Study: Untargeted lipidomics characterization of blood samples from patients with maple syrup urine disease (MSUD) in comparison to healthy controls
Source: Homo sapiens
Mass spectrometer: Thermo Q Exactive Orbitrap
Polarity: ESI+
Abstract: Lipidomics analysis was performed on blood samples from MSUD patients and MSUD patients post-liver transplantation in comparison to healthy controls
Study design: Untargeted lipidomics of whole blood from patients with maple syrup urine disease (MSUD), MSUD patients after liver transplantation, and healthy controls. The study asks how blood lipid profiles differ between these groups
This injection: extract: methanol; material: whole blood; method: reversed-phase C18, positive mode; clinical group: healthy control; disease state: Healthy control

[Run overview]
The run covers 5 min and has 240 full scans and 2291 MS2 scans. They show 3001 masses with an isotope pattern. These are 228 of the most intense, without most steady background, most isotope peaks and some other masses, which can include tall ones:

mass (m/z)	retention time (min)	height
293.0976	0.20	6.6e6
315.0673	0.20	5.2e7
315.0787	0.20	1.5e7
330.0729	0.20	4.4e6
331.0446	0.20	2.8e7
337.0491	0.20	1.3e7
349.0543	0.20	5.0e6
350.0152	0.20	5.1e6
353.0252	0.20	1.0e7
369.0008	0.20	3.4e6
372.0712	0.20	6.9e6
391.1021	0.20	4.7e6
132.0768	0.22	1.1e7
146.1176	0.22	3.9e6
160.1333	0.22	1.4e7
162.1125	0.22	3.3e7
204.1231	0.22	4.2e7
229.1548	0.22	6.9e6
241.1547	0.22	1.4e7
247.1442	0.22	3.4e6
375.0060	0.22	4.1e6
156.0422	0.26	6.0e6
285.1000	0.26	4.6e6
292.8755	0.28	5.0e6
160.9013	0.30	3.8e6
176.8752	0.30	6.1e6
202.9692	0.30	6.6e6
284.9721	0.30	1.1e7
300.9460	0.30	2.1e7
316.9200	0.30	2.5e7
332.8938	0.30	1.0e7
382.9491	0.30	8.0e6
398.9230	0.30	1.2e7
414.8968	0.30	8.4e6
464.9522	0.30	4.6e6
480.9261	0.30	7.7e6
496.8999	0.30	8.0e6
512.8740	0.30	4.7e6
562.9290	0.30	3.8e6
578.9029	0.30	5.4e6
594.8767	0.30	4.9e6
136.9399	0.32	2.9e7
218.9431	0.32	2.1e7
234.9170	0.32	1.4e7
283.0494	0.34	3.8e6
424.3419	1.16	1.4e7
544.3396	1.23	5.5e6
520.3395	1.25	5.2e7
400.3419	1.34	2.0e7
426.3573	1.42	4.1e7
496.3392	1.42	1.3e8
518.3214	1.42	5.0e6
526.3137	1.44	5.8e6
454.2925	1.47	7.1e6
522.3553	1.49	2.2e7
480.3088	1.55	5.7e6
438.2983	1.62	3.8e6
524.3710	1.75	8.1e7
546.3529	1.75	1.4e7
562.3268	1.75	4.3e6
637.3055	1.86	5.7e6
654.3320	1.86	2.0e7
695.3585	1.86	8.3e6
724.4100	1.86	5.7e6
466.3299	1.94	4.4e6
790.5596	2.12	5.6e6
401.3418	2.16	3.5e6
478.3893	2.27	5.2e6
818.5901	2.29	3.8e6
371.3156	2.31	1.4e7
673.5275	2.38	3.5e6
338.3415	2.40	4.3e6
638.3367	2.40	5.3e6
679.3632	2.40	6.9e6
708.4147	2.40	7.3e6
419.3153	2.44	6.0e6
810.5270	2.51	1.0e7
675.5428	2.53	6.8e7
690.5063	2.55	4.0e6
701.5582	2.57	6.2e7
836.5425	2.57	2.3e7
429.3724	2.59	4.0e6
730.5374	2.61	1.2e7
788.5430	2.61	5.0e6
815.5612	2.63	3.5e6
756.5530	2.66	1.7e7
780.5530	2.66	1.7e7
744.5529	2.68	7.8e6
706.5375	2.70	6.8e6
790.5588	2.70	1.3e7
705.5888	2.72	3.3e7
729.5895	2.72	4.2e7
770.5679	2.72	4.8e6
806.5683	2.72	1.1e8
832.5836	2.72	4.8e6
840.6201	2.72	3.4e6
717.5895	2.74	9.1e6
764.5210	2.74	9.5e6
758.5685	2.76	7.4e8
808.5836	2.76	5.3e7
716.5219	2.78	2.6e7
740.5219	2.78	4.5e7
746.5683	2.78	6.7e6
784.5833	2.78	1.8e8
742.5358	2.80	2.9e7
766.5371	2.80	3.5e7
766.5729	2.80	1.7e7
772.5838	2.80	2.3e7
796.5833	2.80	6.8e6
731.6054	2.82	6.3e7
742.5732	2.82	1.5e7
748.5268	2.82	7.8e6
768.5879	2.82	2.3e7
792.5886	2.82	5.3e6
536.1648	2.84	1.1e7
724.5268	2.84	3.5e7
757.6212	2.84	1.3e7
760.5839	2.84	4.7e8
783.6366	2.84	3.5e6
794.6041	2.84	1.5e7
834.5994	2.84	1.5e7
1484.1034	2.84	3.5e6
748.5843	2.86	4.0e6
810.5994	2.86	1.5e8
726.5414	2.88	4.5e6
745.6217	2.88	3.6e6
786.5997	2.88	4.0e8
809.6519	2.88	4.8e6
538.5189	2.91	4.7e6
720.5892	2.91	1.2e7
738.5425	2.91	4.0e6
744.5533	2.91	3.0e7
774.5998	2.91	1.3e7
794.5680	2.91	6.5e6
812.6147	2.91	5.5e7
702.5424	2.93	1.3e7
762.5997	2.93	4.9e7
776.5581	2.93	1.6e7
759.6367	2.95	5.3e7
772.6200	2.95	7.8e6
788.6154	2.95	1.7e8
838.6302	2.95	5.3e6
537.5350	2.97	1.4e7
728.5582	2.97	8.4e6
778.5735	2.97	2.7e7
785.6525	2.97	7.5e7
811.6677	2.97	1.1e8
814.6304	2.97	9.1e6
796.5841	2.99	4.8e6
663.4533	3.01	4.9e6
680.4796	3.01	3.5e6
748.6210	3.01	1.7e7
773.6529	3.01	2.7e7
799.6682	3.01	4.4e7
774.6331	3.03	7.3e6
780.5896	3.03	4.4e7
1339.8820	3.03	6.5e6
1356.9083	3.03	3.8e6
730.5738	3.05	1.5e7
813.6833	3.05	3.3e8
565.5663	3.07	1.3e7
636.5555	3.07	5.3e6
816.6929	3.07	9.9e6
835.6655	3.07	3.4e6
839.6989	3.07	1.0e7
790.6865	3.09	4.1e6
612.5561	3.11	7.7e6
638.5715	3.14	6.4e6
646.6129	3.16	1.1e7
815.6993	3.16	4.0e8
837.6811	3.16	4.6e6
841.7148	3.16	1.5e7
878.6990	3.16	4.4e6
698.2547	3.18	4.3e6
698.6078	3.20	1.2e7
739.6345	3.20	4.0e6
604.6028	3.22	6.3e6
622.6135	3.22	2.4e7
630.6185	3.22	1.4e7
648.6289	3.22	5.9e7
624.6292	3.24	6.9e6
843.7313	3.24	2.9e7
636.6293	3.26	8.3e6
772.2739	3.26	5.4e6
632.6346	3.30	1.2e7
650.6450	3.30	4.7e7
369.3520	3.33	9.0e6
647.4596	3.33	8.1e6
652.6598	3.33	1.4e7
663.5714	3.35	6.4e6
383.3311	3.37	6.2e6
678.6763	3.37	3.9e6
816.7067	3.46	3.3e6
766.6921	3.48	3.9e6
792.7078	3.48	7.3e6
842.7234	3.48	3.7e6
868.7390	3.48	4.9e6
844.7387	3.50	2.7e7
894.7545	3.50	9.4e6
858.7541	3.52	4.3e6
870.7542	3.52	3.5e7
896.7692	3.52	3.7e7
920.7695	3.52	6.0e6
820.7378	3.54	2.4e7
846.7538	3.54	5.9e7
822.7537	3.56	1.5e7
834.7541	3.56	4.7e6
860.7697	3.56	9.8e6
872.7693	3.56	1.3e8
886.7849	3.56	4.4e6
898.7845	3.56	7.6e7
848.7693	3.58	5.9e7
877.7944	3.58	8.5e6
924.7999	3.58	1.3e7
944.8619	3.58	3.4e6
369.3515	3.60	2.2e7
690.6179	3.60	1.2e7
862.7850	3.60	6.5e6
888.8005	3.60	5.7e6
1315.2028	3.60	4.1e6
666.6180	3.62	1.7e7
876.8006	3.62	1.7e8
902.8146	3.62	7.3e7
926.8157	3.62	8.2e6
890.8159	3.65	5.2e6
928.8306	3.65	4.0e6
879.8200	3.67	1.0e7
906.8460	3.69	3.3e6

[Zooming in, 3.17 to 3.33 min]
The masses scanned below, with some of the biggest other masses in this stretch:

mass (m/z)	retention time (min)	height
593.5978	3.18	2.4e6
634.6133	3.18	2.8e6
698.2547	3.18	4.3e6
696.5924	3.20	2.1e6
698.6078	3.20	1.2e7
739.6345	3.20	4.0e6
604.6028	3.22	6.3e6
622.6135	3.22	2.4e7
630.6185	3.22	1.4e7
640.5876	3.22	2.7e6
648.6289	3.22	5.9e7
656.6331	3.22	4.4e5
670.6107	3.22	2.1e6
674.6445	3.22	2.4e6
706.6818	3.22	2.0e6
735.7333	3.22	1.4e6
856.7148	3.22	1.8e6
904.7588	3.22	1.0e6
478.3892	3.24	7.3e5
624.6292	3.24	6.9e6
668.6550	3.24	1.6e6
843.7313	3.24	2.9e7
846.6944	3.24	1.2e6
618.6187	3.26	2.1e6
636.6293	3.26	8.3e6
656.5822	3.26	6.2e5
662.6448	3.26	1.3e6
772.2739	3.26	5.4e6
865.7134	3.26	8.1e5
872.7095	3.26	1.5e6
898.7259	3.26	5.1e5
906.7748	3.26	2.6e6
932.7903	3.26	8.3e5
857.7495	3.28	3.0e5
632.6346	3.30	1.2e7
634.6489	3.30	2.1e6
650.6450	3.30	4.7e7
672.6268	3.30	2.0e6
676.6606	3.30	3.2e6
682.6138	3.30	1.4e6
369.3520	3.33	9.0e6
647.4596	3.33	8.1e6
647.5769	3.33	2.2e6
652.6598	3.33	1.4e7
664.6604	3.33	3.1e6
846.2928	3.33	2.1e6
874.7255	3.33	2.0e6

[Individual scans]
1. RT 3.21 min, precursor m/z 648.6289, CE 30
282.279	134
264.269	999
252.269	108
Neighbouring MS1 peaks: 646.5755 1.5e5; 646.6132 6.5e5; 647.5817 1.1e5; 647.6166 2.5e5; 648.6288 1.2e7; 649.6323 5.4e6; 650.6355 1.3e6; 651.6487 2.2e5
The fragments point to ceramide: Cer 18:1;O2/24:1, C42H81NO3, [M+H]+. Double-bond positions are not determined.

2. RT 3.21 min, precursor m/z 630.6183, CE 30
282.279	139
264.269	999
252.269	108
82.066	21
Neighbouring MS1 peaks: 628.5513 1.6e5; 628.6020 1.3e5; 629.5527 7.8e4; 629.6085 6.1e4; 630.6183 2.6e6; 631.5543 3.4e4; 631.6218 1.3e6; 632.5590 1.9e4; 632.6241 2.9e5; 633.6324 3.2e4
Level 3: Cer 18:1;O2/24:1 | C42H81NO3 | [M+H-H2O]+.

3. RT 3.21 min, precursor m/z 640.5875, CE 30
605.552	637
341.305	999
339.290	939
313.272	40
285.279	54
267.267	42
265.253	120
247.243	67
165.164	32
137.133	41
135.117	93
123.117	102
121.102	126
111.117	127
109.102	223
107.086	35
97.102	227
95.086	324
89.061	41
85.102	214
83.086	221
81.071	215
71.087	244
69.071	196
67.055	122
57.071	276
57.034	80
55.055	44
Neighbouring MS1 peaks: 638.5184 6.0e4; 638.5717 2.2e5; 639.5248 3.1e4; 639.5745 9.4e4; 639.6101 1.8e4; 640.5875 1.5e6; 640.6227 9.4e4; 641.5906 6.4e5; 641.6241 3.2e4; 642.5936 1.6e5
Level 3: DG 18:0_18:1 | C39H74O5 | [M+NH4]+.
Assigned peaks:
55.055 C4H7+
57.034 C3H5O+
57.071 C4H9+
67.055 C5H7+
69.071 C5H9+
71.087 C5H11+
81.071 C6H9+
83.086 C6H11+
85.102 C6H13+
95.086 C7H11+
97.102 C7H13+
109.102 C8H13+
111.117 C8H15+
121.102 C9H13+
123.117 C9H15+
135.117 C10H15+
137.133 C10H17+
247.243 C18H31+
265.253 C18H33O+
605.552 C39H73O4+ loss of H2O + NH3

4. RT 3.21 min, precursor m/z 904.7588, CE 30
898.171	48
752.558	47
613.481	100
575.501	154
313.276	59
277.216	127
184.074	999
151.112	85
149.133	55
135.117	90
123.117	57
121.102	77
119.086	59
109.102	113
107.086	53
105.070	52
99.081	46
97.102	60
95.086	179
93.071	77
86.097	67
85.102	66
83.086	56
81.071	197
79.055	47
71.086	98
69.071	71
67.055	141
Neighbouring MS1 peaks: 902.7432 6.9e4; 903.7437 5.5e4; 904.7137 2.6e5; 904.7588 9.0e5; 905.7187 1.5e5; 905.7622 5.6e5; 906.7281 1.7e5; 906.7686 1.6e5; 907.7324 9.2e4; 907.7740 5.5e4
Unassigned.

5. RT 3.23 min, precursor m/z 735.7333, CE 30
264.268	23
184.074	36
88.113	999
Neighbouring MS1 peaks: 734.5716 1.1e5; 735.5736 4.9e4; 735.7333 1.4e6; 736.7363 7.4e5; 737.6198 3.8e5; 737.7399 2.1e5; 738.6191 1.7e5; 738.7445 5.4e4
Ranked ion formulas (unconfirmed): C47H95N2O3+ 0.31.

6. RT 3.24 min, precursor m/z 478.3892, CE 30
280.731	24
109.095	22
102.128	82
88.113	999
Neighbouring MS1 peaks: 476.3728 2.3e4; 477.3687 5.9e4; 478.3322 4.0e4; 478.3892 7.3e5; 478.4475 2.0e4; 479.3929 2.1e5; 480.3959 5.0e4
Ion formula probably C29H52NO4+. Likely class: Steroids and steroid derivatives.
Assigned peaks:
88.113 C5H14N+
102.128 C6H16N+

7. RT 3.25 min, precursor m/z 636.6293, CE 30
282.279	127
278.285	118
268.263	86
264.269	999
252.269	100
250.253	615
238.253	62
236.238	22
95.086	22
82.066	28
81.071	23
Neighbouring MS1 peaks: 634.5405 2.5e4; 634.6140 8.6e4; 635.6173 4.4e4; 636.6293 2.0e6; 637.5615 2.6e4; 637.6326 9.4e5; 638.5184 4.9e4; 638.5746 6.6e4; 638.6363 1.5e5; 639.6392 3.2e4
Fragments are those of a ceramide. Mass fits Cer 41:1;O2, C41H81NO3, as [M+H]+. Sum composition; the individual chains are not resolved.

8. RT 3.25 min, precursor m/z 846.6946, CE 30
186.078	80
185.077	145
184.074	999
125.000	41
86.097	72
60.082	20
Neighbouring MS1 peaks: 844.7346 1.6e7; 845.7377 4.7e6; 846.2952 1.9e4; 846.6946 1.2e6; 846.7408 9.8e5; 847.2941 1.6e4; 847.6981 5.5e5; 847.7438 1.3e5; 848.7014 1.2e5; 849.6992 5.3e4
[M+H]+ of PC 40:0, C48H96NO8P (rule-based lipid annotation).
Assigned peaks:
86.097 C5H12N+
125.000 C2H6O4P+
184.074 C5H15NO4P+

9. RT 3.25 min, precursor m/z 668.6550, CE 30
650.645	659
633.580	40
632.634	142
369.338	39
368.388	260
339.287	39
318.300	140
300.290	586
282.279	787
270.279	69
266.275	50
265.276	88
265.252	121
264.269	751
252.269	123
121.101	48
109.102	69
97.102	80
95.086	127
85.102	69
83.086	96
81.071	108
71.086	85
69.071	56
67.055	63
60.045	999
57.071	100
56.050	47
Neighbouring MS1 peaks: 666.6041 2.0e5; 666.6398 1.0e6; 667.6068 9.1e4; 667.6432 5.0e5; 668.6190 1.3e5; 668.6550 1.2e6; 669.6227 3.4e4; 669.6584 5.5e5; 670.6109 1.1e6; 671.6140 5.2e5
Likely the lipid Cer 42:0;O3 (C42H85NO4, [M+H]+).

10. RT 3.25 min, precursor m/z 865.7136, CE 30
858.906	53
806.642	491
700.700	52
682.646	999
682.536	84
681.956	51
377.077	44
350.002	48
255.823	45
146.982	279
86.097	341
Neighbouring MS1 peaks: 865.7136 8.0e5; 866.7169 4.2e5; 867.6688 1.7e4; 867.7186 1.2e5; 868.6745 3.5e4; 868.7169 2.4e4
Tentatively the lipid SM 44:1;O2 (C49H99N2O6P, [M+Na]+).
Assigned peaks:
86.097 C5H12N+
806.642 C46H90NNaO6P+ loss of C3H9N

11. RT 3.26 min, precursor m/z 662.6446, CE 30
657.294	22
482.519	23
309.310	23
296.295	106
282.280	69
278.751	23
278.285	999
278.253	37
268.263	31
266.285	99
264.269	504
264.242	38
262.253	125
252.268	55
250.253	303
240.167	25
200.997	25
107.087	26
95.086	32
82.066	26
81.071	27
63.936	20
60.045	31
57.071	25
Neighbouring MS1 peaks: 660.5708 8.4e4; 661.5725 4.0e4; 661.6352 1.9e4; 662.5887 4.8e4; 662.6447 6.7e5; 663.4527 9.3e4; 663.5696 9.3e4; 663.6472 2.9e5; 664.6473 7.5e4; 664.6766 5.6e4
Level 3: Cer 43:2;O2 | C43H83NO3 | [M+H]+.
Assigned peaks:
266.285 C18H36N+
282.280 C18H36NO+
296.295 C19H38NO+

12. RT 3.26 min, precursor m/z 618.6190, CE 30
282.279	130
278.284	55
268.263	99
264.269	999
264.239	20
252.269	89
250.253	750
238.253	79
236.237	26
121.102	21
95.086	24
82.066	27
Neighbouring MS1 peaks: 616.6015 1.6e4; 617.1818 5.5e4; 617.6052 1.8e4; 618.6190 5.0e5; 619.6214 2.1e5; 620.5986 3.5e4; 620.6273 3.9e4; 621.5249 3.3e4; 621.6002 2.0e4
Lipid: Cer 41:1;O2 (C41H81NO3, [M+H-H2O]+).

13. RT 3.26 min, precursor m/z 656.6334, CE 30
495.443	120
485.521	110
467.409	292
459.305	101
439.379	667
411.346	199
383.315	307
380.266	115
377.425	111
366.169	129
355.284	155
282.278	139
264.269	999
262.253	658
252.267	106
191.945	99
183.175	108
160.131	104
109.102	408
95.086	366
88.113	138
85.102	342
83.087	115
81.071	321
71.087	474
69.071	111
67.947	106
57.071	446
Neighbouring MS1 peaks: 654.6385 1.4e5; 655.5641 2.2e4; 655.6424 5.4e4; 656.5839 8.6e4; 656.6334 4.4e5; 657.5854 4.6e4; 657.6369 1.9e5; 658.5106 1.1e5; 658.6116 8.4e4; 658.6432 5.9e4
[M+H-H2O]+ of Cer 44:3;O2, C44H83NO3 (rule-based lipid annotation).
Assigned peaks:
57.071 C4H9+
69.071 C5H9+
71.087 C5H11+
81.071 C6H9+
83.087 C6H11+
85.102 C6H13+
88.113 C5H14N+
95.086 C7H11+
109.102 C8H13+
183.175 C12H23O+

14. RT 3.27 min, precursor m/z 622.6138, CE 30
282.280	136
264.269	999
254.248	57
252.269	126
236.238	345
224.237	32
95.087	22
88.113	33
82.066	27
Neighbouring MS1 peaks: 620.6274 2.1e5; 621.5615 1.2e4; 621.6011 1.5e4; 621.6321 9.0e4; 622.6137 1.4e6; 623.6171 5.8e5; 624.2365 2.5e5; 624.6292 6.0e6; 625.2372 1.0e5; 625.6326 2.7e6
[M+H]+ of Cer 40:1;O2, C40H79NO3 (rule-based lipid annotation).
Assigned peaks:
236.238 C16H30N+
252.269 C17H34N+
254.248 C16H32NO+
282.280 C18H36NO+

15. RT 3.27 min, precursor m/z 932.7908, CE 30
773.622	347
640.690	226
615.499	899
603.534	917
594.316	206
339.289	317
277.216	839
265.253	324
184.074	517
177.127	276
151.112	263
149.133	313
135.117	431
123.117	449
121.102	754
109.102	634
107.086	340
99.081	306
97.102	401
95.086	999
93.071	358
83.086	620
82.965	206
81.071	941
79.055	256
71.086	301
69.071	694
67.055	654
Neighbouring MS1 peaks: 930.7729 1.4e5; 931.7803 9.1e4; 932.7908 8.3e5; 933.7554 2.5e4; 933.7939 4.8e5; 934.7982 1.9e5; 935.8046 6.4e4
No annotation.

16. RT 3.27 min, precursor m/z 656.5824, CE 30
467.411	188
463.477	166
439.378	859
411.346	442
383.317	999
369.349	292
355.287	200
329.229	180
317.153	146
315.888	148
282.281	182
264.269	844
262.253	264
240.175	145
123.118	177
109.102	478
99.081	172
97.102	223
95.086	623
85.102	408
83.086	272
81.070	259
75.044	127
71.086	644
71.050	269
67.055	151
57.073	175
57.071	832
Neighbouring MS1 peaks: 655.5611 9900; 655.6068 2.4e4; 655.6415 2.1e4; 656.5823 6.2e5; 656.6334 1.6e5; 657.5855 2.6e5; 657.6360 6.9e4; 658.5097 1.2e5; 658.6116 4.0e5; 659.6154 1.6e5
Ion formula C39H78NO6+; adduct and structure open.
Assigned peaks:
57.071 C4H9+
67.055 C5H7+
71.050 C4H7O+
71.086 C5H11+
75.044 C3H7O2+
81.070 C6H9+
83.086 C6H11+
85.102 C6H13+
95.086 C7H11+
97.102 C7H13+
99.081 C6H11O+
109.102 C8H13+
123.118 C9H15+
262.253 C18H32N+
264.269 C18H34N+
282.281 C18H36NO+
355.287 C21H39O4+
383.317 C23H43O4+
467.411 C29H55O4+

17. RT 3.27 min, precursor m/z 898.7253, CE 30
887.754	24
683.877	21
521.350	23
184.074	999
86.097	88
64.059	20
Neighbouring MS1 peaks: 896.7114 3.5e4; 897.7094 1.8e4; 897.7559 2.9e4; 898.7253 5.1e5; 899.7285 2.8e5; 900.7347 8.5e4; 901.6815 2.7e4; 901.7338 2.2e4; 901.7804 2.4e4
phosphatidylcholine; PC 44:2; C52H100NO8P; [M+H]+.
Assigned peaks:
86.097 C5H12N+
184.074 C5H15NO4P+

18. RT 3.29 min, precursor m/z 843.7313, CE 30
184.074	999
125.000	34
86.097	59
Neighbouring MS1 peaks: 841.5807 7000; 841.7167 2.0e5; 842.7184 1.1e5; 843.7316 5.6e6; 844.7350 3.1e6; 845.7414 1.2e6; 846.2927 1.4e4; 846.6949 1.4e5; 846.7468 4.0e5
Appears at about the same time as scan 10, and together they fit one molecule, C49H99N2O6P, as [M+Na]+ there and [M+H]+ here. The ion is then C49H100N2O6P+.
Assigned peaks:
86.097 C5H12N+
184.074 C5H15NO4P+

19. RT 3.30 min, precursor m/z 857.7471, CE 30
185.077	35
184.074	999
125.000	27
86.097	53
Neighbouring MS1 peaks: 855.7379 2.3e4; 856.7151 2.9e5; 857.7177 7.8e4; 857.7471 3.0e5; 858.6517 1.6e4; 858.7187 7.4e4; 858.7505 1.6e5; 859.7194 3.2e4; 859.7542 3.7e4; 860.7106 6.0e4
SM 45:1;O2, C50H101N2O6P, [M+H]+; sphingomyelin by its class-specific fragments.
Assigned peaks:
86.097 C5H12N+
184.074 C5H15NO4P+

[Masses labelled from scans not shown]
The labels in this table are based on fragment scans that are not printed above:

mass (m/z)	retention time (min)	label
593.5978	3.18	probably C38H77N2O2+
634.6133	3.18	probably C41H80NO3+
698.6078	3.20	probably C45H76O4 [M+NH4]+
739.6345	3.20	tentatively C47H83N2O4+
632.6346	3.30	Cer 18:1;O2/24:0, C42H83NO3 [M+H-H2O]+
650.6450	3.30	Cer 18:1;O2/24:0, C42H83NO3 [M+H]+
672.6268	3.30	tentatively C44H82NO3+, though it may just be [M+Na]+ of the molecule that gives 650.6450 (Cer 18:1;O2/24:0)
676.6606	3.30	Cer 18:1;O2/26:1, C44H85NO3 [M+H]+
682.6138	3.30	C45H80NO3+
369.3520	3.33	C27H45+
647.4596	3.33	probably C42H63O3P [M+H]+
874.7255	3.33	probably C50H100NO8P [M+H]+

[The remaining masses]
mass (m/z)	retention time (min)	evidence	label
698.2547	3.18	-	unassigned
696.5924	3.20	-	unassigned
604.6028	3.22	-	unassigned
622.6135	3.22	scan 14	Cer 40:1;O2, C40H79NO3 [M+H]+
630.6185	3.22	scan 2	Cer 18:1;O2/24:1, C42H81NO3 [M+H-H2O]+
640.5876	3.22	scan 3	DG 18:0_18:1, C39H74O5 [M+NH4]+
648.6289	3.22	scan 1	Cer 18:1;O2/24:1, C42H81NO3 [M+H]+
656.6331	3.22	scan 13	Cer 44:3;O2, C44H83NO3 [M+H-H2O]+
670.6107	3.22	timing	probably [M+Na]+ of the molecule that gives 648.6289 (Cer 18:1;O2/24:1)
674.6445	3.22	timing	probably [M+H]+ of the molecule that gives 656.6331 (Cer 44:3;O2)
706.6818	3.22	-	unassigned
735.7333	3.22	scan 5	unassigned
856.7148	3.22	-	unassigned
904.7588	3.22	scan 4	unassigned
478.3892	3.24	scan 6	tentatively C29H52NO4+
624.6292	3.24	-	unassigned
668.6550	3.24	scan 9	likely Cer 42:0;O3, C42H85NO4 [M+H]+
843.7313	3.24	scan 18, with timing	probably [M+H]+ of the molecule that gives 865.7134 (tentatively SM 44:1;O2)
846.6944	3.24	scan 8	PC 40:0, C48H96NO8P [M+H]+
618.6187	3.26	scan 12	Cer 41:1;O2, C41H81NO3 [M+H-H2O]+
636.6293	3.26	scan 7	Cer 41:1;O2, C41H81NO3 [M+H]+
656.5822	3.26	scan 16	C39H78NO6+
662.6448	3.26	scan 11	Cer 43:2;O2, C43H83NO3 [M+H]+
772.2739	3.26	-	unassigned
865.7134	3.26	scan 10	tentatively SM 44:1;O2, C49H99N2O6P [M+Na]+
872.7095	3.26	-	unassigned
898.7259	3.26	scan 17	PC 44:2, C52H100NO8P [M+H]+
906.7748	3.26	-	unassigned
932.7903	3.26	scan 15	unassigned
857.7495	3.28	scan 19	SM 45:1;O2, C50H101N2O6P [M+H]+
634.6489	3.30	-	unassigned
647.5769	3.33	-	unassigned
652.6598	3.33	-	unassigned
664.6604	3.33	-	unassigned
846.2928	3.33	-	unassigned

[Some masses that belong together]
- At 3.22 min, 2 masses probably come from one molecule, Cer 18:1;O2/24:1 (C42H81NO3): 648.6289 [M+H]+ and 670.6107 [M+Na]+.
- At 3.22 min, 2 masses probably come from one molecule, Cer 44:3;O2 (C44H83NO3): 656.6331 [M+H-H2O]+ and 674.6445 [M+H]+.
- At 3.26 min, 2 masses probably come from one molecule, tentatively SM 44:1;O2 (C49H99N2O6P): 865.7134 [M+Na]+ and 843.7313 [M+H]+.